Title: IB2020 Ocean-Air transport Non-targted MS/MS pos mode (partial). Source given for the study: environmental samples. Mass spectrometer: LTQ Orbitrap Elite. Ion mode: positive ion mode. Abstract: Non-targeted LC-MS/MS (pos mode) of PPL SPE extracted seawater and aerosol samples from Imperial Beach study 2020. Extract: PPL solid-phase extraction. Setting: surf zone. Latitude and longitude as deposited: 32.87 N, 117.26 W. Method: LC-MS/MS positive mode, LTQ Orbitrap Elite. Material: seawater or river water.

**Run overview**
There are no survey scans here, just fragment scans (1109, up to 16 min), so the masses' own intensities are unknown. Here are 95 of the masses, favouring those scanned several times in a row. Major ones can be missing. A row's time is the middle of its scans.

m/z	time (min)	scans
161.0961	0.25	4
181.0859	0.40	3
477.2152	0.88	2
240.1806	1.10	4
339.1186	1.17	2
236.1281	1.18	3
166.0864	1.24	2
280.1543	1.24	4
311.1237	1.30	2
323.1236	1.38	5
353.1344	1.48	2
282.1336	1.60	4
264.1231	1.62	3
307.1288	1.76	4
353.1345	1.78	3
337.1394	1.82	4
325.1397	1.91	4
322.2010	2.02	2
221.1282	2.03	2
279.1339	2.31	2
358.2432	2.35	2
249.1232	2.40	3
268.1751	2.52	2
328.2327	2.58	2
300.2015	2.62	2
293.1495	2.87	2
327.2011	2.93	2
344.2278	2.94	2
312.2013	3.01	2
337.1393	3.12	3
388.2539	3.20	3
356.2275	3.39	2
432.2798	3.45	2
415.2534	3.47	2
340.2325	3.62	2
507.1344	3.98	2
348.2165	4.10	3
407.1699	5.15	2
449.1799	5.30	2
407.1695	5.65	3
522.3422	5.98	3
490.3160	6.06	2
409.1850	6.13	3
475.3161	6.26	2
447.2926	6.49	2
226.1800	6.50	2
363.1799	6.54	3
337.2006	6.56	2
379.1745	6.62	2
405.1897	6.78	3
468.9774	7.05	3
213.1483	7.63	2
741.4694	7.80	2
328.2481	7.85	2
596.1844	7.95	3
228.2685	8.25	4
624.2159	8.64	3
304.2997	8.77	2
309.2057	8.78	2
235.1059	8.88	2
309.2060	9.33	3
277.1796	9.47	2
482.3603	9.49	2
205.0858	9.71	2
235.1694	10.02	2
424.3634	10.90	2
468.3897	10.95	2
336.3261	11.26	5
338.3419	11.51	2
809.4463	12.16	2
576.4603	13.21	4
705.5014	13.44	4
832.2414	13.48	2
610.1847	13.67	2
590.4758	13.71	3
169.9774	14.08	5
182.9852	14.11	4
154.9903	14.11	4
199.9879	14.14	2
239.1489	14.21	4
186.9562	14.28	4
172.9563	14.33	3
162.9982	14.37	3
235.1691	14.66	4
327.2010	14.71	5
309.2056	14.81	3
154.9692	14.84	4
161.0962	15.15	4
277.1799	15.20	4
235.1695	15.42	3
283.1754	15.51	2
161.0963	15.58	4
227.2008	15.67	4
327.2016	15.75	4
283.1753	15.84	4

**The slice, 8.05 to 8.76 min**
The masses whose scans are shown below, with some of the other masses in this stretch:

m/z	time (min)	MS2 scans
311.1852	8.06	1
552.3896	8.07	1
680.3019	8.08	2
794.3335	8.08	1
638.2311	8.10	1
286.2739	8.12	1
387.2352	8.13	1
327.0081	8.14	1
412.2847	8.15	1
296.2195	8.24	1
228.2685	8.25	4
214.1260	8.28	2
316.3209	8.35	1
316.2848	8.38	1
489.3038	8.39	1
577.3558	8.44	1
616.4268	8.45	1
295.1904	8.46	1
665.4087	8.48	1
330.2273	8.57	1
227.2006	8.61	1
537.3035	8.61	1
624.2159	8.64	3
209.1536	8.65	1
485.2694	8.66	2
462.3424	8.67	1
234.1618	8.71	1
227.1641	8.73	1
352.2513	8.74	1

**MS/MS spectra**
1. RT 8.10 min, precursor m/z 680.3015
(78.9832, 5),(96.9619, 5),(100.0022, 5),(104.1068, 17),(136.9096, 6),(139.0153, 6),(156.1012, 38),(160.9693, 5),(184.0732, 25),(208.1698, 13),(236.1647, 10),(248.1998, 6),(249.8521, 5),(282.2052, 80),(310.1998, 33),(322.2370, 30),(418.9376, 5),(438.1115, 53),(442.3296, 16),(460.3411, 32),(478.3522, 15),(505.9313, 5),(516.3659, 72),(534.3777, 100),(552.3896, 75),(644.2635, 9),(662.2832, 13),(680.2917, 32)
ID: By mass alone: 156.1012 C8H14NO2+, 104.1068 C5H14NO+, 100.0022 C3H2NO3+. No confident formula. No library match.

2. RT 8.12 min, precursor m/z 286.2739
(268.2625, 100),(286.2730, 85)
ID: A weak lead: SPB 17:1;O2, C17H35NO2, [M+H]+. Confidence 0.65.
Assigned peaks: 268.2625 C17H34NO+; 286.2730 C17H36NO2+ precursor

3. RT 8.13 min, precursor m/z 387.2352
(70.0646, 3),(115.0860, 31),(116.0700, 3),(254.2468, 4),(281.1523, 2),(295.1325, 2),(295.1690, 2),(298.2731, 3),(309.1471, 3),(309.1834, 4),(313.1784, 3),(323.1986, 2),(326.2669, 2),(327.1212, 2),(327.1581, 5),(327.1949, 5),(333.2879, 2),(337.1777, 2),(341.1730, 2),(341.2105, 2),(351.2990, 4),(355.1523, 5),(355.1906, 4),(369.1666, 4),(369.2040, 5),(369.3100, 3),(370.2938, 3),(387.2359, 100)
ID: By mass alone: 116.0700 C5H10NO2+, 115.0860 C5H11N2O+, 70.0646 C4H8N+. No confident formula. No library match.

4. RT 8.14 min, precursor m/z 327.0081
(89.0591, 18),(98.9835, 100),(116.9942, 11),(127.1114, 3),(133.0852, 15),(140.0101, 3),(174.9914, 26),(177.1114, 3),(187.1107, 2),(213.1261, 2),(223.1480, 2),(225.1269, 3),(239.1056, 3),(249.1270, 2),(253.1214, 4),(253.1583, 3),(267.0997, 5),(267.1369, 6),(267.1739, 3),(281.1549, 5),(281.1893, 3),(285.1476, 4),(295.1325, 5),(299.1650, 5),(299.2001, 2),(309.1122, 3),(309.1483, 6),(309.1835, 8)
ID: Likely formula C9H18Cl3O4P ([M+H]+, ion C9H19Cl3O4P+). Confidence 0.72. Likely class: Organic phosphoric acids and derivatives. A better scan would help confirm this.
Possible structures for C9H18Cl3O4P [M+H]+ (probability): 34% Tris(1-chloro-2-propyl)phosphate, CC(CCl)OP(=O)(OC(C)CCl)OC(C)CCl; 9% Tris(2-chloropropyl) phosphate, CC(Cl)COP(=O)(OCC(C)Cl)OCC(C)Cl; 57% not listed

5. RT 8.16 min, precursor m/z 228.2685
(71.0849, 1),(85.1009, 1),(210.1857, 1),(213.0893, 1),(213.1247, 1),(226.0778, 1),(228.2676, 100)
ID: Composition C15H34N+; not identified further.

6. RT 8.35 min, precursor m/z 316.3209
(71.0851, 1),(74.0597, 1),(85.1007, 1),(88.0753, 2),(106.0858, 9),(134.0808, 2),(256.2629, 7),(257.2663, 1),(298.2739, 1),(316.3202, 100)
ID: Composition C19H42NO2+; not identified further. Confidence 0.99.
Possible structures (probability): 17% 2-[2-hydroxyethyl(pentadecyl)amino]ethanol, CCCCCCCCCCCCCCCN(CCO)CCO as [M+H]+; 11% FA 19:0, CCCCCCCCCCCCCCCCCCC(=O)O as [M+NH4]+; 7% Methyl stearate, CCCCCCCCCCCCCCCCCC(=O)OC as [M+NH4]+; 65% not listed
Assigned peaks: 71.0851 C5H11+; 74.0597 C3H8NO+; 85.1007 C6H13+; 88.0753 C4H10NO+; 106.0858 C4H12NO2+; 256.2629 C16H34NO+; 316.3202 C19H42NO2+ precursor

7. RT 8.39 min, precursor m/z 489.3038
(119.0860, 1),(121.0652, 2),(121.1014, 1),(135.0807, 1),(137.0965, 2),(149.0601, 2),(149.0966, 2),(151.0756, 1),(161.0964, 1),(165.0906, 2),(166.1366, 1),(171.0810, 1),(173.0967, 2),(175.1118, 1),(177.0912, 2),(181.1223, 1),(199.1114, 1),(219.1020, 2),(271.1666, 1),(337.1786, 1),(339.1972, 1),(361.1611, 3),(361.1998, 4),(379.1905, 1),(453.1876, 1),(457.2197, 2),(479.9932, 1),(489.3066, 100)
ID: By mass alone: 165.0906 C10H13O2+. No confident formula. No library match.

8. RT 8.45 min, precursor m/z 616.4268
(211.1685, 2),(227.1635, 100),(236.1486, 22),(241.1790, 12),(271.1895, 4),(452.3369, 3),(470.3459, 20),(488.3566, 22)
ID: Precursor ion composition C29H62NO12+; no structure assigned.
Assigned peaks: 227.1635 C13H23O3+; 236.1486 C10H22NO5+; 241.1790 C14H25O3+; 271.1895 C15H27O4+; 470.3459 C26H48NO6+; 488.3566 C26H50NO7+

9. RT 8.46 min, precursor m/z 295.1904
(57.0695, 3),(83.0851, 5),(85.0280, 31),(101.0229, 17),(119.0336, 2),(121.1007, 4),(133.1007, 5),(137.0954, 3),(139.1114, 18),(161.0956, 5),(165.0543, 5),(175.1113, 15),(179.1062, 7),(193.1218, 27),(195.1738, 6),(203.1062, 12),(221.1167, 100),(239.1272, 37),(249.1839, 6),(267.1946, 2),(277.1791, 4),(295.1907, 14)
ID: Likely formula C17H26O4 ([M+H]+, ion C17H27O4+). Confidence 0.87.
Assigned peaks: 83.0851 C6H11+; 85.0280 C4H5O2+; 101.0229 C4H5O3+; 121.1007 C9H13+; 133.1007 C10H13+; 139.1114 C9H15O+; 161.0956 C11H13O+; 165.0543 C9H9O3+; 175.1113 C12H15O+; 179.1062 C11H15O2+; 193.1218 C12H17O2+; 195.1738 C13H23O+; 221.1167 C13H17O3+; 239.1272 C13H19O4+; 249.1839 C16H25O2+; 295.1907 C17H27O4+ precursor

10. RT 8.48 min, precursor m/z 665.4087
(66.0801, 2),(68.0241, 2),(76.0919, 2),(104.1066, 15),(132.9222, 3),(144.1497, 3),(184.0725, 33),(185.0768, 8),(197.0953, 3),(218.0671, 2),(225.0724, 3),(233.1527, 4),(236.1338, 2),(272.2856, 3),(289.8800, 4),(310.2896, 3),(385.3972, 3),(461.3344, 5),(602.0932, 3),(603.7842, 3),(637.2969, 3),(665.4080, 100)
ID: By mass alone: 104.1066 C5H14NO+, 68.0241 C2H2N3+. No confident formula. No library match.

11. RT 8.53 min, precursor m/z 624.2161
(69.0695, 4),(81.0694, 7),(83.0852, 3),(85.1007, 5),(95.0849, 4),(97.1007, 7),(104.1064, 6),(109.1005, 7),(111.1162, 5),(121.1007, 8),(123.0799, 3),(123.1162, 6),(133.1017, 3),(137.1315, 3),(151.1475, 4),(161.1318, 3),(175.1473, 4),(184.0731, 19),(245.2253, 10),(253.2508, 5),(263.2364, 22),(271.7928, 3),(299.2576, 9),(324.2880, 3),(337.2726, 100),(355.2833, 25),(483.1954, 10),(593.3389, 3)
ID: Losses from the precursor: C2H8NO4P to 483.1954. By mass alone: 123.1162 C9H15+, 121.1007 C9H13+, 109.1005 C8H13+, 104.1064 C5H14NO+, 97.1007 C7H13+, 81.0694 C6H9+. No confident formula. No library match.

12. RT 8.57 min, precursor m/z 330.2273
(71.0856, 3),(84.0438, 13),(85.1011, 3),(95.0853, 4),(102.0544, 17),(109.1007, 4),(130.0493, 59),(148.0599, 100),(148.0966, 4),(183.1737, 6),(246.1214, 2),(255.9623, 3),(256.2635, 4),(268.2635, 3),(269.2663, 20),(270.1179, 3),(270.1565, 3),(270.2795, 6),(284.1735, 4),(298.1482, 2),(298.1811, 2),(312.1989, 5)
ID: Likely glutamate dodecanoic acid, CCCCCCCCCCCC(=O)NC(CCC(=O)O)C(=O)O or a close isomer (C17H31NO5, [M+H]+). Confidence 0.88. Likely class: Carboxylic acids and derivatives.
Assigned peaks: 84.0438 C4H6NO+; 102.0544 C4H8NO2+; 109.1007 C8H13+; 130.0493 C5H8NO3+; 148.0599 C5H10NO4+; 183.1737 C12H23O+

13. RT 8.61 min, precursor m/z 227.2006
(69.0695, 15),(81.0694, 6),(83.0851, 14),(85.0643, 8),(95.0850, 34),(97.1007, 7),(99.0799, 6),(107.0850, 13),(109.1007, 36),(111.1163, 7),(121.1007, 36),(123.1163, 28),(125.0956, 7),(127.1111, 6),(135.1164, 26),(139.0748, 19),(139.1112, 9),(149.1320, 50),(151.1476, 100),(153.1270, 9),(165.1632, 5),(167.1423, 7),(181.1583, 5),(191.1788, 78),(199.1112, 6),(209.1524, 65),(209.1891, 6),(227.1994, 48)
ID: Likely formula C14H26O2 ([M+H]+, ion C14H27O2+). Confidence 0.93.
Assigned peaks: 69.0695 C5H9+; 81.0694 C6H9+; 83.0851 C6H11+; 85.0643 C5H9O+; 95.0850 C7H11+; 97.1007 C7H13+; 99.0799 C6H11O+; 107.0850 C8H11+; 109.1007 C8H13+; 111.1163 C8H15+; 121.1007 C9H13+; 123.1163 C9H15+; 125.0956 C8H13O+; 127.1111 C8H15O+; 139.1112 C9H15O+; 149.1320 C11H17+; 151.1476 C11H19+; 153.1270 C10H17O+; 165.1632 C12H21+; 167.1423 C11H19O+; 181.1583 C12H21O+; 191.1788 C14H23+; 209.1891 C14H25O+; 227.1994 C14H27O2+ precursor

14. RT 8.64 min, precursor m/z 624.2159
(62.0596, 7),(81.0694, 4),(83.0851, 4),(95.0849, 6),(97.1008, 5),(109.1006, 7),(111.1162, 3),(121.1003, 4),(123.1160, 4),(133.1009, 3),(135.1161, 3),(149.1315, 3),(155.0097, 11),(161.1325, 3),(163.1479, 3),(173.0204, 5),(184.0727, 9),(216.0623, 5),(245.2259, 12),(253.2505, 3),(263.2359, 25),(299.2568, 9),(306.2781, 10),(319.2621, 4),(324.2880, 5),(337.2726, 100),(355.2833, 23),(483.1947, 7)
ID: By mass alone: 109.1006 C8H13+, 95.0849 C7H11+, 62.0596 C2H8NO+. No confident formula. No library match.

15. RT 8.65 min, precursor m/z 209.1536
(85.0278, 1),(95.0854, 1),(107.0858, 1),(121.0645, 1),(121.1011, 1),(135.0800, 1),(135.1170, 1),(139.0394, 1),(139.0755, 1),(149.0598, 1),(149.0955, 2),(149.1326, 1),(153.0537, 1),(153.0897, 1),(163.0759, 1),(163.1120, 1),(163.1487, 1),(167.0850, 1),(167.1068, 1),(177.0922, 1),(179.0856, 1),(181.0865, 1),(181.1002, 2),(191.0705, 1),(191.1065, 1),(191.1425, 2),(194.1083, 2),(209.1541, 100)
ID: Likely formula C13H20O2 ([M+H]+, ion C13H21O2+). Confidence 0.82.
Assigned peaks: 85.0278 C4H5O2+; 95.0854 C7H11+; 107.0858 C8H11+; 121.0645 C8H9O+; 121.1011 C9H13+; 135.0800 C9H11O+; 135.1170 C10H15+; 139.0755 C8H11O2+; 149.0955 C10H13O+; 149.1326 C11H17+; 153.0897 C9H13O2+; 163.1120 C11H15O+; 167.1068 C10H15O2+; 191.1425 C13H19O+; 209.1541 C13H21O2+ precursor

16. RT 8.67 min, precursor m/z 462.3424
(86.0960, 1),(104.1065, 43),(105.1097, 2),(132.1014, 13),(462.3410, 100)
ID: [M+H]+ of C24H47NO7; a weak lead is LDGCC 14:0, CCCCCCCCCCCCCC(=O)OCC(O)COC(OCC[N+](C)(C)C)C(=O)[O-] or something close to it. Confidence 0.63.
Assigned peaks: 104.1065 C5H14NO+; 132.1014 C6H14NO2+; 462.3410 C24H48NO7+ precursor

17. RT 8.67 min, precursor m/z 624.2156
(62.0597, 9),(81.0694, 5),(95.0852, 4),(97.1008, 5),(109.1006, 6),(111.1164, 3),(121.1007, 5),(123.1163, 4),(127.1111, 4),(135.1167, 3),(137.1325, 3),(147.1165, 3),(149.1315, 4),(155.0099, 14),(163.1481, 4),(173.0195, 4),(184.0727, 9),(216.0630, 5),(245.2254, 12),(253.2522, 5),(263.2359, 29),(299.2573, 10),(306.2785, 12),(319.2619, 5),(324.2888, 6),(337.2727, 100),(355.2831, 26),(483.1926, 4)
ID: By mass alone: 121.1007 C9H13+, 109.1006 C8H13+, 62.0597 C2H8NO+. No confident formula. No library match.

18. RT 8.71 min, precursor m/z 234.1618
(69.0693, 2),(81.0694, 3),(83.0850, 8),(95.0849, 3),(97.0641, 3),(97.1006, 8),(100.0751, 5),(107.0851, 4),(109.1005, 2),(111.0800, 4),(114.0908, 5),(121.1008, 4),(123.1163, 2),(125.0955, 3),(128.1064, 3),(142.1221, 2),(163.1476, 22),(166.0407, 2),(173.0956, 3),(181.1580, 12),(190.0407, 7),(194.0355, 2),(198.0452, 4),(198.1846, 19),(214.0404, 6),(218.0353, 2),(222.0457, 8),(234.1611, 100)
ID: Tentative composition C12H25ClNO+. Confidence 0.79.
Assigned peaks: 69.0693 C5H9+; 81.0694 C6H9+; 83.0850 C6H11+; 95.0849 C7H11+; 97.0641 C6H9O+; 97.1006 C7H13+; 100.0751 C5H10NO+; 107.0851 C8H11+; 109.1005 C8H13+; 111.0800 C7H11O+; 114.0908 C6H12NO+; 121.1008 C9H13+; 123.1163 C9H15+; 125.0955 C8H13O+; 128.1064 C7H14NO+; 142.1221 C8H16NO+; 198.1846 C12H24NO+; 234.1611 C12H25ClNO+ precursor

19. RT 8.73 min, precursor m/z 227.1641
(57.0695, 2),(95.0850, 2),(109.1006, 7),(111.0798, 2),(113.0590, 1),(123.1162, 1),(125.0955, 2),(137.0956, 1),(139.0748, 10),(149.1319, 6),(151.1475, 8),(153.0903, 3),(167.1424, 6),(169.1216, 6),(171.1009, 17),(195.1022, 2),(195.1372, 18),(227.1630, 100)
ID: Composition C13H23O3+; not identified further. Confidence 1.00.
Assigned peaks: 57.0695 C4H9+; 95.0850 C7H11+; 109.1006 C8H13+; 111.0798 C7H11O+; 123.1162 C9H15+; 125.0955 C8H13O+; 139.0748 C8H11O2+; 149.1319 C11H17+; 151.1475 C11H19+; 153.0903 C9H13O2+; 167.1424 C11H19O+; 169.1216 C10H17O2+; 171.1009 C9H15O3+; 195.1372 C12H19O2+; 227.1630 C13H23O3+ precursor

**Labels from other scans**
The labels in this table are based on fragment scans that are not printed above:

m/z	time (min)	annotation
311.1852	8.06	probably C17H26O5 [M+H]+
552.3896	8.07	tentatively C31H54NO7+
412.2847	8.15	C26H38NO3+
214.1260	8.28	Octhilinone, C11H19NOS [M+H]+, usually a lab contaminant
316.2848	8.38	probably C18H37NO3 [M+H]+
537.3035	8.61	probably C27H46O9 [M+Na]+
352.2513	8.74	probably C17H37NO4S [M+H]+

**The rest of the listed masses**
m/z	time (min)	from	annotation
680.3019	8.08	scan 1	unlabelled
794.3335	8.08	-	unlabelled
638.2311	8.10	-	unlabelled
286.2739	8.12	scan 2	tentatively SPB 17:1;O2, C17H35NO2 [M+H]+
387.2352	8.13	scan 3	unlabelled
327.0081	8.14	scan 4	probably C9H18Cl3O4P [M+H]+
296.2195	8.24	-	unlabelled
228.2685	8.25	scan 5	probably C15H34N+
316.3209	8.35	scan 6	C19H42NO2+
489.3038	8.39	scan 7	unlabelled
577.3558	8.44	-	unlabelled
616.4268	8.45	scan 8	C29H62NO12+
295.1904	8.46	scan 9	probably C17H26O4 [M+H]+
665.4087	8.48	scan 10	unlabelled
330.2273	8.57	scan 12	likely glutamate dodecanoic acid or an isomer, C17H31NO5 [M+H]+
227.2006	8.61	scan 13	probably C14H26O2 [M+H]+
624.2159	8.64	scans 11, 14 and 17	unlabelled
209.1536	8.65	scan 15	probably C13H20O2 [M+H]+
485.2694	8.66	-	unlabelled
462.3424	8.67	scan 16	tentatively LDGCC 14:0 or an isomer, C24H47NO7 [M+H]+
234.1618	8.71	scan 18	tentatively C12H25ClNO+
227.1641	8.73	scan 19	C13H23O3+